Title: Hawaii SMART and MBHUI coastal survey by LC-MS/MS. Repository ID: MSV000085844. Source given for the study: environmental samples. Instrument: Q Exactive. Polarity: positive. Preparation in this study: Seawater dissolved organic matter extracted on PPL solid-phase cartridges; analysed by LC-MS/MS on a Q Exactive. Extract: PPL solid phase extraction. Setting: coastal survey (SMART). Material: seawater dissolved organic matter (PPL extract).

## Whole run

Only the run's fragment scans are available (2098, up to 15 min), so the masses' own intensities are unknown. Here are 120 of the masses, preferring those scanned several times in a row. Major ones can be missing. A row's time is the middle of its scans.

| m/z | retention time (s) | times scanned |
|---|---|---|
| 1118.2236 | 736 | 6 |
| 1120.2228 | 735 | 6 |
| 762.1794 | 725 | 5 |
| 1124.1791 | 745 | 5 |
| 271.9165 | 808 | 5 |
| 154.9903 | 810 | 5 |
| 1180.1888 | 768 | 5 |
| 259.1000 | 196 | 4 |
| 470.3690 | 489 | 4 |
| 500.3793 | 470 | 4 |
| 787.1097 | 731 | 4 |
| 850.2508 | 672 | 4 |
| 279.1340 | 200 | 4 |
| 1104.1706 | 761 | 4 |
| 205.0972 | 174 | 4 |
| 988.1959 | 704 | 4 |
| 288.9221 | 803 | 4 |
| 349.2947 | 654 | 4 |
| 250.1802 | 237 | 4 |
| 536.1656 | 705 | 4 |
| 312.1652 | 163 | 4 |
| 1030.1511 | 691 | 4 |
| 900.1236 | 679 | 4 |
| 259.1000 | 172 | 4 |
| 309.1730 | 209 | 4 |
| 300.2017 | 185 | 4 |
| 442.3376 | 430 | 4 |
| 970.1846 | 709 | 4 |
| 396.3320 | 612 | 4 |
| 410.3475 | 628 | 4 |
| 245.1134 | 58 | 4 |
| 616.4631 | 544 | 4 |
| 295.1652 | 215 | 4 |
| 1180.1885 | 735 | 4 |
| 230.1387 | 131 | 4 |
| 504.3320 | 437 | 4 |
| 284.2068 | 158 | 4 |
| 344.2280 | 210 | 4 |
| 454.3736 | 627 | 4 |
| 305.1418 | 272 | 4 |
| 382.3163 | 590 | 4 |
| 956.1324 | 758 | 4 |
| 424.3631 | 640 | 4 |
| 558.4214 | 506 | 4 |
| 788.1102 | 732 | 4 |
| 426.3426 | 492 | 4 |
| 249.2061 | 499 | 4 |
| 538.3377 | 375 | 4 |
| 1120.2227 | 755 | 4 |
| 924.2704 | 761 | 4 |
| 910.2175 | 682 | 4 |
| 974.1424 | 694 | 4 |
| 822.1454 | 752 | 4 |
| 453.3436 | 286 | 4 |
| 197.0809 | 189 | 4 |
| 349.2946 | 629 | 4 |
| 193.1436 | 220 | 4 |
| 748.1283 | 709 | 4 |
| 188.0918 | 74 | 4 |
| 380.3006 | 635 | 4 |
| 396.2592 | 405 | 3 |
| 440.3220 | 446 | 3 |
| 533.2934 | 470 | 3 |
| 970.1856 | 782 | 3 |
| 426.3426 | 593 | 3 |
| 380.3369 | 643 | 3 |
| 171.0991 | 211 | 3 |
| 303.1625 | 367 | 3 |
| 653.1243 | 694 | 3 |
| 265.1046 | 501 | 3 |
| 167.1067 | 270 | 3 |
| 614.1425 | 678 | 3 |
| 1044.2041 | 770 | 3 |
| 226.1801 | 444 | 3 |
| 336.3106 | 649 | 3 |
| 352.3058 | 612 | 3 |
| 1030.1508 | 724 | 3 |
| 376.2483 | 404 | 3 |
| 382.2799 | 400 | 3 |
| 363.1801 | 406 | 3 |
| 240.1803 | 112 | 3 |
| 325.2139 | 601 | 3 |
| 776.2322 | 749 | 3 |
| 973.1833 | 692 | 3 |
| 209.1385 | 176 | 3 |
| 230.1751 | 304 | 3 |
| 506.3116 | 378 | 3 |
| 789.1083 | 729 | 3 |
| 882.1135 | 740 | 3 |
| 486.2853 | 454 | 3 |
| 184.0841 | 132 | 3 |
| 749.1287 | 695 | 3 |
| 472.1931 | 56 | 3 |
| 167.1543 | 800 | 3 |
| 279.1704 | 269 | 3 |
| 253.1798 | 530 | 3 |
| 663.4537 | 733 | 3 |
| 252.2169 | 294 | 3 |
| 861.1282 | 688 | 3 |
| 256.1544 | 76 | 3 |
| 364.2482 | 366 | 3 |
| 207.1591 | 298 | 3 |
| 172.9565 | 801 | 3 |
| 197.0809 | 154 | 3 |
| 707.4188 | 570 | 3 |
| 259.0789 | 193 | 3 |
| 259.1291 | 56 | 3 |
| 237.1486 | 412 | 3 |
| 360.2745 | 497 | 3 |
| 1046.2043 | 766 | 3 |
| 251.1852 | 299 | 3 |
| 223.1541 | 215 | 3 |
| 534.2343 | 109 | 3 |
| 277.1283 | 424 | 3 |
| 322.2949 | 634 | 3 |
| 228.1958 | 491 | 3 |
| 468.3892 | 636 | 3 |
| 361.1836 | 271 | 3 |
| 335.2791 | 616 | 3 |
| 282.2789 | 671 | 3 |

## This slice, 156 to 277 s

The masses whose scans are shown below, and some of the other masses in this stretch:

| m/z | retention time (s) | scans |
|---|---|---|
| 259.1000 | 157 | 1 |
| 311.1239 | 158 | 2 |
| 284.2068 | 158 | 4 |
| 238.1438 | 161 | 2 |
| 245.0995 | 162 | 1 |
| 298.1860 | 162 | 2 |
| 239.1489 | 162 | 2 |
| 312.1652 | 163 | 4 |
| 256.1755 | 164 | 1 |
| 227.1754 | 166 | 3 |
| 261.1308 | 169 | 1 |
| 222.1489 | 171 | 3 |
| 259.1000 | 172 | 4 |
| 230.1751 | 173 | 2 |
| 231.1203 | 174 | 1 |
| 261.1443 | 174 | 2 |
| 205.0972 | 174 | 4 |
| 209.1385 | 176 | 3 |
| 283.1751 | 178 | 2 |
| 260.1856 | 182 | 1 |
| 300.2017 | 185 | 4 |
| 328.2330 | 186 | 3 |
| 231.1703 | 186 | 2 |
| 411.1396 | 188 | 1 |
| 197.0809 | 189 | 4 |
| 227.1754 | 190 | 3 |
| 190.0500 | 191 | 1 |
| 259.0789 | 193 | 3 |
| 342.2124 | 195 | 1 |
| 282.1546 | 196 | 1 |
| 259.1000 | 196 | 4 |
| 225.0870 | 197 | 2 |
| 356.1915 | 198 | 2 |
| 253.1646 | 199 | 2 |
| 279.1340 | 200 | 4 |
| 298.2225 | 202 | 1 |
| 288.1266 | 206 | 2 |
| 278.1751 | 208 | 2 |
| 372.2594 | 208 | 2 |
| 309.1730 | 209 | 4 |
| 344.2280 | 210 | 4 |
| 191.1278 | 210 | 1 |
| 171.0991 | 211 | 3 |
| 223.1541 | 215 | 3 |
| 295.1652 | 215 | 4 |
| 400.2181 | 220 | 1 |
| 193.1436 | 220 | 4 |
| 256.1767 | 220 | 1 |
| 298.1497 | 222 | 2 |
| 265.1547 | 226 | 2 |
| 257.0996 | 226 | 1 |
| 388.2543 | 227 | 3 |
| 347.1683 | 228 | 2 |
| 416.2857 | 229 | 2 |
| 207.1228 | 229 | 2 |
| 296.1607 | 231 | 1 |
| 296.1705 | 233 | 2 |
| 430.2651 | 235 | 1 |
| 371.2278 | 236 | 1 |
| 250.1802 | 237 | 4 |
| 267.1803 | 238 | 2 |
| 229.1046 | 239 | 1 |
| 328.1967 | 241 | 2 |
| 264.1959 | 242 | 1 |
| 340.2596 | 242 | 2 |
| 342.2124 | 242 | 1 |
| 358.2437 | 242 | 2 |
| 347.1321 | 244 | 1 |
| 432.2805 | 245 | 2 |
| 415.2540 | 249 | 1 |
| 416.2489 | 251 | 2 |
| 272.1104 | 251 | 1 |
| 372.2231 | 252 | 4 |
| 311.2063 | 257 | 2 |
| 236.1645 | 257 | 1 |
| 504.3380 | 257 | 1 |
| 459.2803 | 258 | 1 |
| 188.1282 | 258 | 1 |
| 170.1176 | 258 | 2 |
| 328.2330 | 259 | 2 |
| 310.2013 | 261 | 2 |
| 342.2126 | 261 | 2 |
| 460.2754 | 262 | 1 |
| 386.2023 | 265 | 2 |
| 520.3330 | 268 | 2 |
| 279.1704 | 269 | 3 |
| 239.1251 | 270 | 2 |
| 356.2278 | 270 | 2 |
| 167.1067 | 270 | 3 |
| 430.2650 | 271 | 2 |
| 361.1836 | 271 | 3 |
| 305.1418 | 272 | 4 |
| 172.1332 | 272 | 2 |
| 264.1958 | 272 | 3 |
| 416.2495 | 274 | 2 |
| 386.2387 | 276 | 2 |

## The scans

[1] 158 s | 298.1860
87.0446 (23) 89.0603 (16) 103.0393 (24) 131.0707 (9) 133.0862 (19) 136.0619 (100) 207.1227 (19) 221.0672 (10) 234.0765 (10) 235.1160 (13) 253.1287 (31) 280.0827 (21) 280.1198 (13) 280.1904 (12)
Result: Tentative composition C12H28NO7+.

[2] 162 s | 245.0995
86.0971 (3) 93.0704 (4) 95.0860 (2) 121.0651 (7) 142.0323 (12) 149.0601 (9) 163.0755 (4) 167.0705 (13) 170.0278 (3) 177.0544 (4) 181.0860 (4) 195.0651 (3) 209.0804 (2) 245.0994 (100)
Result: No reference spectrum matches. No confident formula. Fragments with one fitting formula: 121.0651 C8H9O+, 95.0860 C7H11+, 93.0704 C7H9+.

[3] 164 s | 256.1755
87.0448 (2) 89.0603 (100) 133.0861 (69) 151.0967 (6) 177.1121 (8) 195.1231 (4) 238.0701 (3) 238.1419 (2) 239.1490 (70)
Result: [M+NH4]+ of C10H22O6: pentaethylene glycol, OCCOCCOCCOCCOCCO. Likely class: Organooxygen compounds.
Annotated peaks:
- m/z 89.0603 C4H9O2+ (*CCOCCO)
- m/z 133.0861 C6H13O3+ (*CCOCCOCCO)
- m/z 151.0967 C6H15O4+ (*OCCOCCOCCO)
- m/z 177.1121 C8H17O4+ (*CCOCCOCCOCCO)
- m/z 195.1231 C8H19O5+ (*OCCOCCOCCOCCO)
- m/z 239.1490 C10H23O6+ (loss of NH3)
Ranked candidates for C10H22O6 [M+NH4]+:
- pentaethylene glycol, OCCOCCOCCOCCOCCO (91%)
- none of these (9%)

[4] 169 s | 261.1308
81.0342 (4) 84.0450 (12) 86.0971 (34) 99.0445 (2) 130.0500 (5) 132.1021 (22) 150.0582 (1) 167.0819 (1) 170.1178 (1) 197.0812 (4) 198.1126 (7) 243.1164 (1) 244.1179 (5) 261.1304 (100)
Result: Comes out with scan 3, and together they fit one molecule, C10H22O6, as [M+NH4]+ there and [M+Na]+ here. Going by this scan only: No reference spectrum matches. No confident formula. Fragments with one fitting formula: 132.1021 C6H14NO2+, 81.0342 C5H5O+.

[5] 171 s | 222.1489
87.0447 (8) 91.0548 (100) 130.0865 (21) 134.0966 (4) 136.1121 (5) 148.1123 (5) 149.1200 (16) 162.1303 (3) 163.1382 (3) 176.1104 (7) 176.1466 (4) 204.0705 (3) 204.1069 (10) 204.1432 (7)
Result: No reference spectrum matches. Tentative formulas, best first: C13H20NO2+ 0.86. If right, neutral C13H19NO2, [M+H]+. Assuming C13H20NO2+: assigned product ions: 148.1123 C10H14N+, 136.1121 C9H14N+, 130.0865 C6H12NO2+, 91.0548 C7H7+, 87.0447 C4H7O2+.

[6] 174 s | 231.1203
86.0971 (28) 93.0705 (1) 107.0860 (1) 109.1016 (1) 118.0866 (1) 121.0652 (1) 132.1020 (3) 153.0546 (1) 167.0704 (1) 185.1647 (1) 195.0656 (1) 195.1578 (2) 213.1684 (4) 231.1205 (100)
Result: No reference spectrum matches. No confident formula. Fragments with one fitting formula: 86.0971 C5H12N+.

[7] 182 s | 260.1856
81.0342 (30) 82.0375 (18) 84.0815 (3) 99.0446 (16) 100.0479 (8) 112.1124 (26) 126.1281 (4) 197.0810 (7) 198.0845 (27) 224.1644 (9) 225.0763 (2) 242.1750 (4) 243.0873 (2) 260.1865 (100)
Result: Tentative composition C13H26NO4+.
Annotated peaks:
- m/z 81.0342 C5H5O+
- m/z 84.0815 C5H10N+
- m/z 99.0446 C5H7O2+
- m/z 112.1124 C7H14N+
- m/z 126.1281 C8H16N+
- m/z 224.1644 C13H22NO2+ (loss of 2 H2O)
- m/z 242.1750 C13H24NO3+ (loss of H2O)
- m/z 260.1865 C13H26NO4+ precursor

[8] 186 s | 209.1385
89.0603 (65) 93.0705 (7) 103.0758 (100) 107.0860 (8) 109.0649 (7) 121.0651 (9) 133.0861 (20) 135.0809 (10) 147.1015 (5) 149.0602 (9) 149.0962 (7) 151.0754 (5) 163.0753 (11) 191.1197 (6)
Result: [M+H]+ of C9H20O5; a weak lead is COCCOCCOCCOCCO or something close to it.
Annotated peaks:
- m/z 89.0603 C4H9O2+
- m/z 93.0705 C7H9+
- m/z 103.0758 C5H11O2+
- m/z 107.0860 C8H11+
- m/z 109.0649 C7H9O+
- m/z 121.0651 C8H9O+
- m/z 133.0861 C6H13O3+ (loss of C3H8O2)
- m/z 147.1015 C7H15O3+ (loss of C2H6O2)
Ranked candidates for C9H20O5 [M+H]+:
- COCCOCCOCCOCCO (42%)
- none of these (58%)

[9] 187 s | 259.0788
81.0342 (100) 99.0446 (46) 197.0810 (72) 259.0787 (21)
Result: C9H16NaO7+; most likely C9H16O7 as [M+Na]+. No structure assigned. Another ion of the same compound would help confirm this.
Annotated peaks:
- m/z 81.0342 C5H5O+
- m/z 99.0446 C5H7O2+
- m/z 259.0787 C9H16NaO7+ precursor

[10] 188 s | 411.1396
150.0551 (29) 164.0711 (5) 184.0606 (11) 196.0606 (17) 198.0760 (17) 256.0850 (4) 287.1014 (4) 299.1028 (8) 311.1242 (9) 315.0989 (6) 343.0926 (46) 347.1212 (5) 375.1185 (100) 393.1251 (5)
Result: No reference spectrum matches. Tentative formulas, best first: C18H23N2O9+ 0.86. If right, neutral C18H22N2O9, [M+H]+. Assuming C18H23N2O9+: peaks explained: 375.1185 C18H19N2O7+, 343.0926 C17H15N2O6+, 315.0989 C16H15N2O5+, 311.1242 C14H19N2O6+, 299.1028 C16H15N2O4+, 198.0760 C9H12NO4+, 196.0606 C9H10NO4+, 184.0606 C8H10NO4+, 164.0711 C9H10NO2+, 150.0551 C8H8NO2+. Losses from the precursor: 2 H2O to 375.1185.

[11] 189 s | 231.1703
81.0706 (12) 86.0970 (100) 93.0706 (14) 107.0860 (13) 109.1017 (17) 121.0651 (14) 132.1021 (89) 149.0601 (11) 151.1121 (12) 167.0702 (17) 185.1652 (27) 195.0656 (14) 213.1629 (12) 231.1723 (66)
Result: Tentative composition C11H23N2O3+. This scan alone may not settle the call.
Annotated peaks:
- m/z 81.0706 C6H9+
- m/z 86.0970 C5H12N+
- m/z 93.0706 C7H9+
- m/z 107.0860 C8H11+
- m/z 109.1017 C8H13+
- m/z 121.0651 C8H9O+
- m/z 132.1021 C6H14NO2+ (loss of C5H9NO)
- m/z 151.1121 C10H15O+
- m/z 185.1652 C10H21N2O+ (loss of CH2O2)
- m/z 231.1723 C11H23N2O3+ precursor
Ranked candidates for C11H22N2O3 [M+H]+:
- 2-(5-aminopentanoylamino)-4-methylpentanoic acid, CC(C)CC(NC(=O)CCCCN)C(=O)O (11%)
- none of these (89%)

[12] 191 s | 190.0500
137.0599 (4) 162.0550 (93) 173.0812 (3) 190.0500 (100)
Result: Tentatively Kynurenic acid, O=C(O)c1cc(=O)c2ccccc2[nH]1 (C10H7NO3, [M+H]+).
Annotated peaks:
- m/z 162.0550 C9H8NO2+ (loss of CO)
- m/z 190.0500 C10H8NO3+ precursor
Ranked candidates for C10H7NO3 [M+H]+:
- Kynurenic acid, O=C(O)c1cc(=O)c2ccccc2[nH]1 (62%)
- 8-hydroxy-2-quinolinecarboxylic acid, O=C(O)c1ccc2cccc(O)c2n1 (6%)
- none of these (32%)

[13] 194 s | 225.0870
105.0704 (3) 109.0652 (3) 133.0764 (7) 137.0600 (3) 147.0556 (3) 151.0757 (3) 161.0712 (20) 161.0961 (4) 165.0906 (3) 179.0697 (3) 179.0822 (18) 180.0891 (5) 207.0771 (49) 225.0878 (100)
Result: C10H13N2O4+; most likely C10H12N2O4 as [M+H]+. No structure assigned. This scan alone may not settle the call.
Annotated peaks:
- m/z 105.0704 C8H9+
- m/z 109.0652 C7H9O+
- m/z 133.0764 C8H9N2+ (loss of C2H4O4)
- m/z 137.0600 C8H9O2+ (loss of C2H4N2O2)
- m/z 147.0556 C8H7N2O+ (loss of C2H6O3)
- m/z 151.0757 C9H11O2+ (loss of CH2N2O2)
- m/z 161.0712 C9H9N2O+ (loss of CH2O2 + H2O)
- m/z 179.0822 C9H11N2O2+ (loss of CH2O2)
- m/z 180.0891 C9H12N2O2+•
- m/z 207.0771 C10H11N2O3+ (loss of H2O)
- m/z 225.0878 C10H13N2O4+ precursor

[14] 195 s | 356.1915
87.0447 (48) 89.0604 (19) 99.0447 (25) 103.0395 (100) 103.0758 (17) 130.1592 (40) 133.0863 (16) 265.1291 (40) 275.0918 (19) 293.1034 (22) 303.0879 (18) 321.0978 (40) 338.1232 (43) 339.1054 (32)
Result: Tentative composition C14H30NO9+. This scan alone may not settle the call.
Annotated peaks:
- m/z 87.0447 C4H7O2+
- m/z 89.0604 C4H9O2+
- m/z 99.0447 C5H7O2+
- m/z 103.0395 C4H7O3+
- m/z 103.0758 C5H11O2+
- m/z 133.0863 C6H13O3+
- m/z 265.1291 C11H21O7+ (loss of C3H9NO2)

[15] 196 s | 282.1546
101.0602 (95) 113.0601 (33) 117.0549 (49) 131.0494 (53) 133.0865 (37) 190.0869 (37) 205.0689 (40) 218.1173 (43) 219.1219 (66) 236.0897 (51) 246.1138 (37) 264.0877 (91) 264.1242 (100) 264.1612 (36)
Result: Tentative composition C11H24NO7+. This spectrum alone may not be enough to confirm it.

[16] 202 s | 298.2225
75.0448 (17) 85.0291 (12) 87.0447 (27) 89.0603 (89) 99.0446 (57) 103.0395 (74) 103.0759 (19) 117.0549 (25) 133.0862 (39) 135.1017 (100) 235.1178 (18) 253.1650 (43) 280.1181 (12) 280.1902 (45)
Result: C13H32NO6+; most likely C13H28O6 as [M+NH4]+. No structure assigned.
Annotated peaks:
- m/z 75.0448 C3H7O2+
- m/z 85.0291 C4H5O2+
- m/z 87.0447 C4H7O2+
- m/z 89.0603 C4H9O2+
- m/z 99.0446 C5H7O2+
- m/z 103.0395 C4H7O3+
- m/z 103.0759 C5H11O2+
- m/z 117.0549 C5H9O3+
- m/z 133.0862 C6H13O3+
- m/z 135.1017 C6H15O3+
- m/z 253.1650 C11H25O6+ (loss of C2H7N)

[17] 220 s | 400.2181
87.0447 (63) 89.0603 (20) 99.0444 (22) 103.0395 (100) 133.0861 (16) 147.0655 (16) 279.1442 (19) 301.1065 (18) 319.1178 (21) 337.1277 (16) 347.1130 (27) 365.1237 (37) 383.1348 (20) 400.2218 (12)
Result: C16H34NO10+; most likely C16H30O10 as [M+NH4]+. No structure assigned.
Annotated peaks:
- m/z 87.0447 C4H7O2+
- m/z 89.0603 C4H9O2+
- m/z 99.0444 C5H7O2+
- m/z 103.0395 C4H7O3+
- m/z 133.0861 C6H13O3+
- m/z 147.0655 C6H11O4+
- m/z 279.1442 C12H23O7+
- m/z 400.2218 C16H34NO10+ precursor

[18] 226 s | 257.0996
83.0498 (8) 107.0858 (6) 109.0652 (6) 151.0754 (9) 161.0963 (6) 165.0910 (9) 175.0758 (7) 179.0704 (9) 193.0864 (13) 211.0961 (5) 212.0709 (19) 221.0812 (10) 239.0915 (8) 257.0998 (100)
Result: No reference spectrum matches. No confident formula. Fragments with one fitting formula: 107.0858 C8H11+, 83.0498 C5H7O+.

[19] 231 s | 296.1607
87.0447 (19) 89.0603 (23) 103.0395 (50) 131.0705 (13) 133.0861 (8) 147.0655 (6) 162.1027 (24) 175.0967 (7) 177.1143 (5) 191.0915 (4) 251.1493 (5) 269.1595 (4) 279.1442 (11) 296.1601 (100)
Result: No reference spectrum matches. Tentative formulas, best first: C14H22N3O4+ 0.61. If right, neutral C14H21N3O4, [M+H]+. Assuming C14H22N3O4+: fragment formulas: 175.0967 C8H15O4+, 162.1027 C9H12N3+, 147.0655 C6H11O4+, 131.0705 C6H11O3+, 103.0395 C4H7O3+, 87.0447 C4H7O2+.

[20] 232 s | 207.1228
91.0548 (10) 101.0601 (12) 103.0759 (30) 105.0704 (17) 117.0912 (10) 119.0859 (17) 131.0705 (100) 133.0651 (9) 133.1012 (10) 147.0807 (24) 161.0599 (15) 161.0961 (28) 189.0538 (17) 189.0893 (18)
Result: Tentative composition C9H19O5+.
Annotated peaks:
- m/z 91.0548 C7H7+
- m/z 101.0601 C5H9O2+
- m/z 103.0759 C5H11O2+
- m/z 105.0704 C8H9+
- m/z 117.0912 C6H13O2+ (loss of C3H6O3)
- m/z 131.0705 C6H11O3+ (loss of C3H8O2)
Ranked candidates for C9H18O5 [M+H]+:
- 2-(2-hydroxypropoxy)propyl 2-hydroxypropanoate, CC(O)COC(C)COC(=O)C(C)O (13%)
- CC(O)COCC(C)OC(=O)C(C)O (in silico) (5%)
- none of these (82%)

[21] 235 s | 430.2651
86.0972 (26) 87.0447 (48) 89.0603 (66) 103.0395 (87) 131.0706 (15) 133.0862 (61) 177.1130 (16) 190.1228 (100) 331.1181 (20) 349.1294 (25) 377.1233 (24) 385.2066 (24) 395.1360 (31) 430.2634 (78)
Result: Tentative composition C18H40NO10+. This scan alone may not settle the call.
Annotated peaks:
- m/z 87.0447 C4H7O2+
- m/z 89.0603 C4H9O2+
- m/z 103.0395 C4H7O3+
- m/z 131.0706 C6H11O3+
- m/z 133.0862 C6H13O3+
- m/z 177.1130 C8H17O4+
- m/z 190.1228 C12H16NO+
- m/z 385.2066 C16H33O10+ (loss of C2H7N)
- m/z 430.2634 C18H40NO10+ precursor

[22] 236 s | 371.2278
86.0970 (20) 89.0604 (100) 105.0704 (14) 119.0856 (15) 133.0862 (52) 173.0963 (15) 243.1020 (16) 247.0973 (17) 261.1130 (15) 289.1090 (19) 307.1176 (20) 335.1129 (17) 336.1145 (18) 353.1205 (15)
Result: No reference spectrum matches. No confident formula. Fragments with one fitting formula: 133.0862 C6H13O3+, 119.0856 C9H11+, 105.0704 C8H9+, 89.0604 C4H9O2+, 86.0970 C5H12N+.

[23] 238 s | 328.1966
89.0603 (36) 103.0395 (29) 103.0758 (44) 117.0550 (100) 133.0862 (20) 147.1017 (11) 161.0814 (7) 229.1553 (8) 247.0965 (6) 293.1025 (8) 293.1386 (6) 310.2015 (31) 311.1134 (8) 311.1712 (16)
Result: [M+NH4]+ of C13H26O8; a weak lead is COC(=O)COCCOCCOCCOCCOCCO or something close to it.
Annotated peaks:
- m/z 89.0603 C4H9O2+
- m/z 103.0395 C4H7O3+
- m/z 103.0758 C5H11O2+
- m/z 117.0550 C5H9O3+
- m/z 133.0862 C6H13O3+
- m/z 147.1017 C7H15O3+
- m/z 161.0814 C7H13O4+
- m/z 311.1712 C13H27O8+ (loss of NH3)
Ranked candidates for C13H26O8 [M+NH4]+:
- COC(=O)COCCOCCOCCOCCOCCO (23%)
- none of these (77%)

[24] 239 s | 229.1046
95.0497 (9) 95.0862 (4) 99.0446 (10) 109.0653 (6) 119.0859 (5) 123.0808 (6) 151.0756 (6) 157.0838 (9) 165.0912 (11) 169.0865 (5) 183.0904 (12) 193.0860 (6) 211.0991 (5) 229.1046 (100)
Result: Tentative composition C9H18NaO5+. Another ion of the same compound would help confirm this.
Annotated peaks:
- m/z 95.0497 C6H7O+
- m/z 95.0862 C7H11+
- m/z 99.0446 C5H7O2+
- m/z 109.0653 C7H9O+
- m/z 119.0859 C9H11+
- m/z 123.0808 C8H11O+
- m/z 151.0756 C9H11O2+
- m/z 157.0838 C6H14NaO3+ (loss of C3H4O2)
- m/z 169.0865 C9H13O3+
- m/z 229.1046 C9H18NaO5+ precursor

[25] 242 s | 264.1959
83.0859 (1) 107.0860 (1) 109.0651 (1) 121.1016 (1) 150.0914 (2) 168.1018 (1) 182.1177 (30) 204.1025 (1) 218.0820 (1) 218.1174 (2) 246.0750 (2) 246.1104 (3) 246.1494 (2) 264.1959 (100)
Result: Tentative composition C16H26NO2+.
Annotated peaks:
- m/z 150.0914 C9H12NO+
- m/z 182.1177 C10H16NO2+ (loss of C6H10)
- m/z 264.1959 C16H26NO2+ precursor

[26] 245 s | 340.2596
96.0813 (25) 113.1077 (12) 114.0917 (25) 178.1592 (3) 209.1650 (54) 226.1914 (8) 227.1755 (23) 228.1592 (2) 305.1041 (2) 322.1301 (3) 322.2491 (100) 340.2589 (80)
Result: Likely O=C1CCCCCNC(=O)CCCCCNC(=O)CCCCCN1 (C18H33N3O3, [M+H]+).
Annotated peaks:
- m/z 96.0813 C6H10N+
- m/z 113.1077 C6H13N2+
- m/z 114.0917 C6H12NO+
- m/z 209.1650 C12H21N2O+
- m/z 226.1914 C12H24N3O+
- m/z 227.1755 C12H23N2O2+
- m/z 322.2491 C18H32N3O2+ (loss of H2O)
- m/z 340.2589 C18H34N3O3+ precursor
Ranked candidates for C18H33N3O3 [M+H]+:
- O=C1CCCCCNC(=O)CCCCCNC(=O)CCCCCN1 (74%)
- none of these (26%)

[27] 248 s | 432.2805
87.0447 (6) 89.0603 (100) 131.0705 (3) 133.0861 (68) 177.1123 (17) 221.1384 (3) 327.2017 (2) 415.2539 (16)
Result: Likely Nonaethylene glycol, OCCOCCOCCOCCOCCOCCOCCOCCOCCO (C18H38O10, [M+NH4]+). Likely class: Organooxygen compounds.
Annotated peaks:
- m/z 87.0447 C4H7O2+
- m/z 89.0603 C4H9O2+ (*CCOCCO)
- m/z 133.0861 C6H13O3+ (*CCOCCOCCO)
- m/z 177.1123 C8H17O4+ (*CCOCCOCCOCCO)
- m/z 415.2539 C18H39O10+ (loss of NH3)
Ranked candidates for C18H38O10 [M+NH4]+:
- Nonaethylene glycol, OCCOCCOCCOCCOCCOCCOCCOCCOCCO (88%)
- none of these (12%)

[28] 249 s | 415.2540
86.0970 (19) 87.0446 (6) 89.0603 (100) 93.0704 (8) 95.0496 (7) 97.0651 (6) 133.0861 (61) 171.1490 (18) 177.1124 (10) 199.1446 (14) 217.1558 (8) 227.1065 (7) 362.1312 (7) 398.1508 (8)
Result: Appears at about the same time as scan 27, and together they fit one molecule, C18H38O10, as [M+NH4]+ there and [M+H]+ here. Going by this scan only: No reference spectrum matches. No confident formula. Fragments with one fitting formula: 133.0861 C6H13O3+, 97.0651 C6H9O+, 95.0496 C6H7O+, 93.0704 C7H9+, 89.0603 C4H9O2+, 87.0446 C4H7O2+, 86.0970 C5H12N+.

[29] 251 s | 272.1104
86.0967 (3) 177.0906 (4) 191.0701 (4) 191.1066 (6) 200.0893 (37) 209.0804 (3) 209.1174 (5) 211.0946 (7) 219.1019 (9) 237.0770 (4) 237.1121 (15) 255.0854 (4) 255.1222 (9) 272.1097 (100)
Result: Tentative composition C10H19NNaO6+.

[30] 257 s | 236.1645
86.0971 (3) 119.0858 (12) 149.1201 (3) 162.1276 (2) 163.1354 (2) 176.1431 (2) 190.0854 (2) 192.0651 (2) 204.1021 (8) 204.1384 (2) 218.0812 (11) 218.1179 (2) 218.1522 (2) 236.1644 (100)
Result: C14H22NO2+; most likely C14H21NO2 as [M+H]+. No structure assigned.
Annotated peaks:
- m/z 86.0971 C5H12N+
- m/z 119.0858 C9H11+
- m/z 149.1201 C10H15N+•
- m/z 162.1276 C11H16N+ (loss of C3H6O2)
- m/z 163.1354 C11H17N+•
- m/z 176.1431 C12H18N+ (loss of C2H4O2)
- m/z 204.1384 C13H18NO+ (loss of CH4O)
- m/z 236.1644 C14H22NO2+ precursor

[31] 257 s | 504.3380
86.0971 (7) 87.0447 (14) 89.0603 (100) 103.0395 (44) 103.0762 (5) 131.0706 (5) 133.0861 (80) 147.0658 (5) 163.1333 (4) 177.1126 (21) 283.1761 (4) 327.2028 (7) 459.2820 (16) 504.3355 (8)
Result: C22H50NO11+; most likely C22H46O11 as [M+NH4]+. No structure assigned.
Annotated peaks:
- m/z 87.0447 C4H7O2+
- m/z 89.0603 C4H9O2+
- m/z 103.0395 C4H7O3+
- m/z 103.0762 C5H11O2+
- m/z 131.0706 C6H11O3+
- m/z 133.0861 C6H13O3+
- m/z 147.0658 C6H11O4+
- m/z 163.1333 C8H19O3+
- m/z 177.1126 C8H17O4+
- m/z 327.2028 C14H31O8+
- m/z 459.2820 C20H43O11+ (loss of C2H7N)
- m/z 504.3355 C22H50NO11+ precursor

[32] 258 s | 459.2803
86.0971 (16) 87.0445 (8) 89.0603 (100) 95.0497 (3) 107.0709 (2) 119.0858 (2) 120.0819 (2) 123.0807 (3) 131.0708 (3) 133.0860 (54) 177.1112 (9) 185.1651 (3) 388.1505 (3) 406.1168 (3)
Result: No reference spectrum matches. No confident formula. Fragments with one fitting formula: 133.0860 C6H13O3+, 89.0603 C4H9O2+, 87.0445 C4H7O2+, 86.0971 C5H12N+.

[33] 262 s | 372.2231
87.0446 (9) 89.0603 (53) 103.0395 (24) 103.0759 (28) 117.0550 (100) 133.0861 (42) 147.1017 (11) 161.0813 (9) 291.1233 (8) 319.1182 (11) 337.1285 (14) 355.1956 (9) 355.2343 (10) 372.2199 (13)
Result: [M+NH4]+ of C15H30O9; a weak lead is COC(=O)COCCOCCOCCOCCOCCOCCO or something close to it.
Annotated peaks:
- m/z 87.0446 C4H7O2+
- m/z 89.0603 C4H9O2+
- m/z 103.0395 C4H7O3+
- m/z 103.0759 C5H11O2+
- m/z 117.0550 C5H9O3+
- m/z 133.0861 C6H13O3+
- m/z 147.1017 C7H15O3+
- m/z 161.0813 C7H13O4+
- m/z 372.2199 C15H34NO9+ precursor
Ranked candidates for C15H30O9 [M+NH4]+:
- COC(=O)COCCOCCOCCOCCOCCOCCO (17%)
- O=C(O)CCOCCOCCOCCOCCOCCOCCO (4%)
- none of these (79%)

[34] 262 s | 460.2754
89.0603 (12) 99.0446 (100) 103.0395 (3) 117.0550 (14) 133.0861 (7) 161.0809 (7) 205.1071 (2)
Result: C19H42NO11+; most likely C19H38O11 as [M+NH4]+. No structure assigned.
Annotated peaks:
- m/z 89.0603 C4H9O2+
- m/z 99.0446 C5H7O2+
- m/z 117.0550 C5H9O3+
- m/z 133.0861 C6H13O3+
- m/z 161.0809 C7H13O4+

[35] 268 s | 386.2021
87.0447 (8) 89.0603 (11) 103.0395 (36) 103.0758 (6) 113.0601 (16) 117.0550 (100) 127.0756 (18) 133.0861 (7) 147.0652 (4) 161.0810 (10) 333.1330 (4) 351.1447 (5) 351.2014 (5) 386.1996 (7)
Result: Tentative composition C15H32NO10+.
Annotated peaks:
- m/z 87.0447 C4H7O2+
- m/z 89.0603 C4H9O2+
- m/z 103.0395 C4H7O3+
- m/z 103.0758 C5H11O2+
- m/z 113.0601 C6H9O2+
- m/z 117.0550 C5H9O3+
- m/z 127.0756 C7H11O2+
- m/z 133.0861 C6H13O3+
- m/z 147.0652 C6H11O4+
- m/z 161.0810 C7H13O4+
- m/z 386.1996 C15H32NO10+ precursor

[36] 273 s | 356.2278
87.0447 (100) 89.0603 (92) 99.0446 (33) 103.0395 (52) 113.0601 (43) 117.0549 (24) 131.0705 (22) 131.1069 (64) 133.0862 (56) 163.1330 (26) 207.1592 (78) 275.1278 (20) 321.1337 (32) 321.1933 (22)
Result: C15H34NO8+; most likely C15H30O8 as [M+NH4]+. No structure assigned.
Annotated peaks:
- m/z 87.0447 C4H7O2+
- m/z 89.0603 C4H9O2+
- m/z 99.0446 C5H7O2+
- m/z 103.0395 C4H7O3+
- m/z 113.0601 C6H9O2+
- m/z 117.0549 C5H9O3+
- m/z 131.0705 C6H11O3+
- m/z 131.1069 C7H15O2+
- m/z 133.0862 C6H13O3+
- m/z 163.1330 C8H19O3+
- m/z 207.1592 C10H23O4+

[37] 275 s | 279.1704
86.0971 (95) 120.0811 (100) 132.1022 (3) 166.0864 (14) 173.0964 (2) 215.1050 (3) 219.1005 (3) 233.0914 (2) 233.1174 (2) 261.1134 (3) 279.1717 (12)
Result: [M+H]+ of C15H22N2O3; a weak lead is H-Leu-Phe-OH, CC(C)CC(N)C(=O)NC(Cc1ccccc1)C(=O)O or something close to it. Likely class: Carboxylic acids and derivatives.
Annotated peaks:
- m/z 86.0971 C5H12N+
- m/z 120.0811 C8H10N+
- m/z 166.0864 C9H12NO2+
- m/z 279.1717 C15H23N2O3+ precursor

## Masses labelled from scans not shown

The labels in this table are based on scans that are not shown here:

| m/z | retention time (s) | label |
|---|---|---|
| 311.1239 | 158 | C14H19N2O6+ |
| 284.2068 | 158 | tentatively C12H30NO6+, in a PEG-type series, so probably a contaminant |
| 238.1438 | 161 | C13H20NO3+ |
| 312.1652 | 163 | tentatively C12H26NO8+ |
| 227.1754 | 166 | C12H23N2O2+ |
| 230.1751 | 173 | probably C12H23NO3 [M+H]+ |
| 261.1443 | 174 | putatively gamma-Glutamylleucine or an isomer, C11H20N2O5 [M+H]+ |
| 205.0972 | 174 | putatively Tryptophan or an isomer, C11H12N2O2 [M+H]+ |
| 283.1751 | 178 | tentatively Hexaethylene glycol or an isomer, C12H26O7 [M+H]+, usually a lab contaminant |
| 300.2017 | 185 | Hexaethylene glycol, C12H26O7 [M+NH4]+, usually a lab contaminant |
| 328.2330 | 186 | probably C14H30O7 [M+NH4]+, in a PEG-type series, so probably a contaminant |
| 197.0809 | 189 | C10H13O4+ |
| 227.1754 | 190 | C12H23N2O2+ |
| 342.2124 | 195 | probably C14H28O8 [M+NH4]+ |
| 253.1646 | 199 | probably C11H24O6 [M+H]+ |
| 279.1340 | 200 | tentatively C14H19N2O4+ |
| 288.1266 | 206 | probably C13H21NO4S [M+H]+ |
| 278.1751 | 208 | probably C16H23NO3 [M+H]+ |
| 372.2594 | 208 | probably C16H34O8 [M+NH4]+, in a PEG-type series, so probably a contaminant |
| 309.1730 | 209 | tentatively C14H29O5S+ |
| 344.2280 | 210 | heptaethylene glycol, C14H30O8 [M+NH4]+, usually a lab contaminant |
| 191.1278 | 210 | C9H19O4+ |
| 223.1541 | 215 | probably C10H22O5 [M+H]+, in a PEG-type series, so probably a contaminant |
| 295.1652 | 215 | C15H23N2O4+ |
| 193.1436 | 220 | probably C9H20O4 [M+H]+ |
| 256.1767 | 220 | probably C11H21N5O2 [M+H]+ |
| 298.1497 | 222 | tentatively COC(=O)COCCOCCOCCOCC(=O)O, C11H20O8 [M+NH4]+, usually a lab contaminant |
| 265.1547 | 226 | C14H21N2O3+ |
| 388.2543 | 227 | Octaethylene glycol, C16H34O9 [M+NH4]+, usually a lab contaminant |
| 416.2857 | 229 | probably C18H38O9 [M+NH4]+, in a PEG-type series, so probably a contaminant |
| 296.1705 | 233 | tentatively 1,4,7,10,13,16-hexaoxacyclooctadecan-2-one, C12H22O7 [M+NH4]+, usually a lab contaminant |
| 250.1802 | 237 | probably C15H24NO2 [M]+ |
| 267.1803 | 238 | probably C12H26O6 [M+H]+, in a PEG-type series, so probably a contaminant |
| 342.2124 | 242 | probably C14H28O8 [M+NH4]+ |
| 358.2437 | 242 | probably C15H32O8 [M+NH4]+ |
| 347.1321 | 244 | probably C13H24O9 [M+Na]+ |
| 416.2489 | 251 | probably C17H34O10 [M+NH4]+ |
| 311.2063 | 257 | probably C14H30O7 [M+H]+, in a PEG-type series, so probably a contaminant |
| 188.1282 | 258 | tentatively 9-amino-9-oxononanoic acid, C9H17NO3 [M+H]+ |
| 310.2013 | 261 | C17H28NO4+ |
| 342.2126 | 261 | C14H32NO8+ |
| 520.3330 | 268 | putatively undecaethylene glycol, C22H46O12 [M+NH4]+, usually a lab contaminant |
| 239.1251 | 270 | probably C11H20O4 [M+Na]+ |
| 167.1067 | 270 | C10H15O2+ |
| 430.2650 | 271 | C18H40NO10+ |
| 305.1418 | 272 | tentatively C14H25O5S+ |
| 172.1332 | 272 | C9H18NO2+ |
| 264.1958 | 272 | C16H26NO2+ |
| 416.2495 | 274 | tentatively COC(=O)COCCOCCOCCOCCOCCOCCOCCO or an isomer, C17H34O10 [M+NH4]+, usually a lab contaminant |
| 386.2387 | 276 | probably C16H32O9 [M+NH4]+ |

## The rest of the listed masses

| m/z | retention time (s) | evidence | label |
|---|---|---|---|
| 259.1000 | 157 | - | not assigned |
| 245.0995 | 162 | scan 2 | not assigned |
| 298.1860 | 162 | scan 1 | tentatively C12H28NO7+ |
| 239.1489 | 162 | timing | probably [M+H]+ of the molecule that gives 256.1755 (pentaethylene glycol), usually a lab contaminant |
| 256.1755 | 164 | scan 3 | pentaethylene glycol, C10H22O6 [M+NH4]+, usually a lab contaminant |
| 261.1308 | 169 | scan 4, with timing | probably [M+Na]+ of the molecule that gives 256.1755 (pentaethylene glycol), usually a lab contaminant |
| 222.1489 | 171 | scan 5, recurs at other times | not assigned (perhaps background, or a peak's tail) |
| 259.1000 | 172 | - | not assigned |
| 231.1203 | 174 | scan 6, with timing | probably [M+Na]+ of the molecule that gives 209.1385 (tentatively COCCOCCOCCOCCO or an isomer), usually a lab contaminant |
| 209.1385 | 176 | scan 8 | tentatively COCCOCCOCCOCCO or an isomer, C9H20O5 [M+H]+, usually a lab contaminant |
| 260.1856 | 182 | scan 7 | tentatively C13H26NO4+ |
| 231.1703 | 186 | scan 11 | tentatively C11H23N2O3+ |
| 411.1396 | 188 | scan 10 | not assigned |
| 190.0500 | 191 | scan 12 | tentatively Kynurenic acid, C10H7NO3 [M+H]+ |
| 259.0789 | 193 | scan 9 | probably C9H16O7 [M+Na]+ |
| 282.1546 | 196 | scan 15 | tentatively C11H24NO7+ |
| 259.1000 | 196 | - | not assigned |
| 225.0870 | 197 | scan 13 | probably C10H12N2O4 [M+H]+ |
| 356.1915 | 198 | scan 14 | tentatively C14H30NO9+ |
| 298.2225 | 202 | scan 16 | probably C13H28O6 [M+NH4]+ |
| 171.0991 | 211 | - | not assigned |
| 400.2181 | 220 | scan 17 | probably C16H30O10 [M+NH4]+ |
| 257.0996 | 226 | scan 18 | not assigned |
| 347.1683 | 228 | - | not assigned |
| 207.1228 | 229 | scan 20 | tentatively C9H19O5+ |
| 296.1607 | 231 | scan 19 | not assigned |
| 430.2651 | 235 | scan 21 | tentatively C18H40NO10+ |
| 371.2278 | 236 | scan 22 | not assigned |
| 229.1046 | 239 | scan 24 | tentatively C9H18NaO5+ |
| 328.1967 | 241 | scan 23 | tentatively COC(=O)COCCOCCOCCOCCOCCO or an isomer, C13H26O8 [M+NH4]+, usually a lab contaminant |
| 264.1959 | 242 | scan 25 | tentatively C16H26NO2+ |
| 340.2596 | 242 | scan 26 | likely O=C1CCCCCNC(=O)CCCCCNC(=O)CCCCCN1, C18H33N3O3 [M+H]+, usually a lab contaminant |
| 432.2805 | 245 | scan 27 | likely Nonaethylene glycol, C18H38O10 [M+NH4]+, usually a lab contaminant |
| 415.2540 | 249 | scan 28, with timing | probably [M+H]+ of the molecule that gives 432.2805 (likely Nonaethylene glycol), usually a lab contaminant |
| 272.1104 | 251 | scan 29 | tentatively C10H19NNaO6+ |
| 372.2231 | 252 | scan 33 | tentatively COC(=O)COCCOCCOCCOCCOCCOCCO or an isomer, C15H30O9 [M+NH4]+, usually a lab contaminant |
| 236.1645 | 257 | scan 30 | probably C14H21NO2 [M+H]+ |
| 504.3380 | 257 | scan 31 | probably C22H46O11 [M+NH4]+, in a PEG-type series, so probably a contaminant |
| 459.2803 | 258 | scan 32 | not assigned |
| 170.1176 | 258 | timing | probably [M+H-H2O]+ of the molecule that gives 188.1282 (tentatively 9-amino-9-oxononanoic acid) |
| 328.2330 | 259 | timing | probably [M+NH4]+ of the molecule that gives 311.2063 (C14H30O7), in a PEG-type series, so probably a contaminant |
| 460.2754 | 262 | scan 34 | probably C19H38O11 [M+NH4]+ |
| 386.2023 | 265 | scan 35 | tentatively C15H32NO10+ |
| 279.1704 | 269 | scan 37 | tentatively H-Leu-Phe-OH or an isomer, C15H22N2O3 [M+H]+ |
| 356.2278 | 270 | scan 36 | probably C15H30O8 [M+NH4]+ |
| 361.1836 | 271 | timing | probably [M+Na]+ of the molecule that gives 356.2278 (C15H30O8) |

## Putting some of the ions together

- At 164 s, 3 masses probably come from one molecule, pentaethylene glycol (C10H22O6), usually a lab contaminant: 256.1755 [M+NH4]+, 239.1489 [M+H]+ and 261.1308 [M+Na]+.
- At 176 s, 2 masses probably come from one molecule, tentatively COCCOCCOCCOCCO or an isomer (C9H20O5), usually a lab contaminant: 209.1385 [M+H]+ and 231.1203 [M+Na]+.
- At 245 s, 2 masses probably come from one molecule, likely Nonaethylene glycol (C18H38O10), usually a lab contaminant: 432.2805 [M+NH4]+ and 415.2540 [M+H]+.
- At 257 s, 2 masses probably come from one molecule, C14H30O7, in a PEG-type series, so probably a contaminant: 311.2063 [M+H]+ and 328.2330 [M+NH4]+.
- At 258 s, 2 masses probably come from one molecule, tentatively 9-amino-9-oxononanoic acid (C9H17NO3): 188.1282 [M+H]+ and 170.1176 [M+H-H2O]+.
- At 270 s, 2 masses probably come from one molecule, C15H30O8: 356.2278 [M+NH4]+ and 361.1836 [M+Na]+.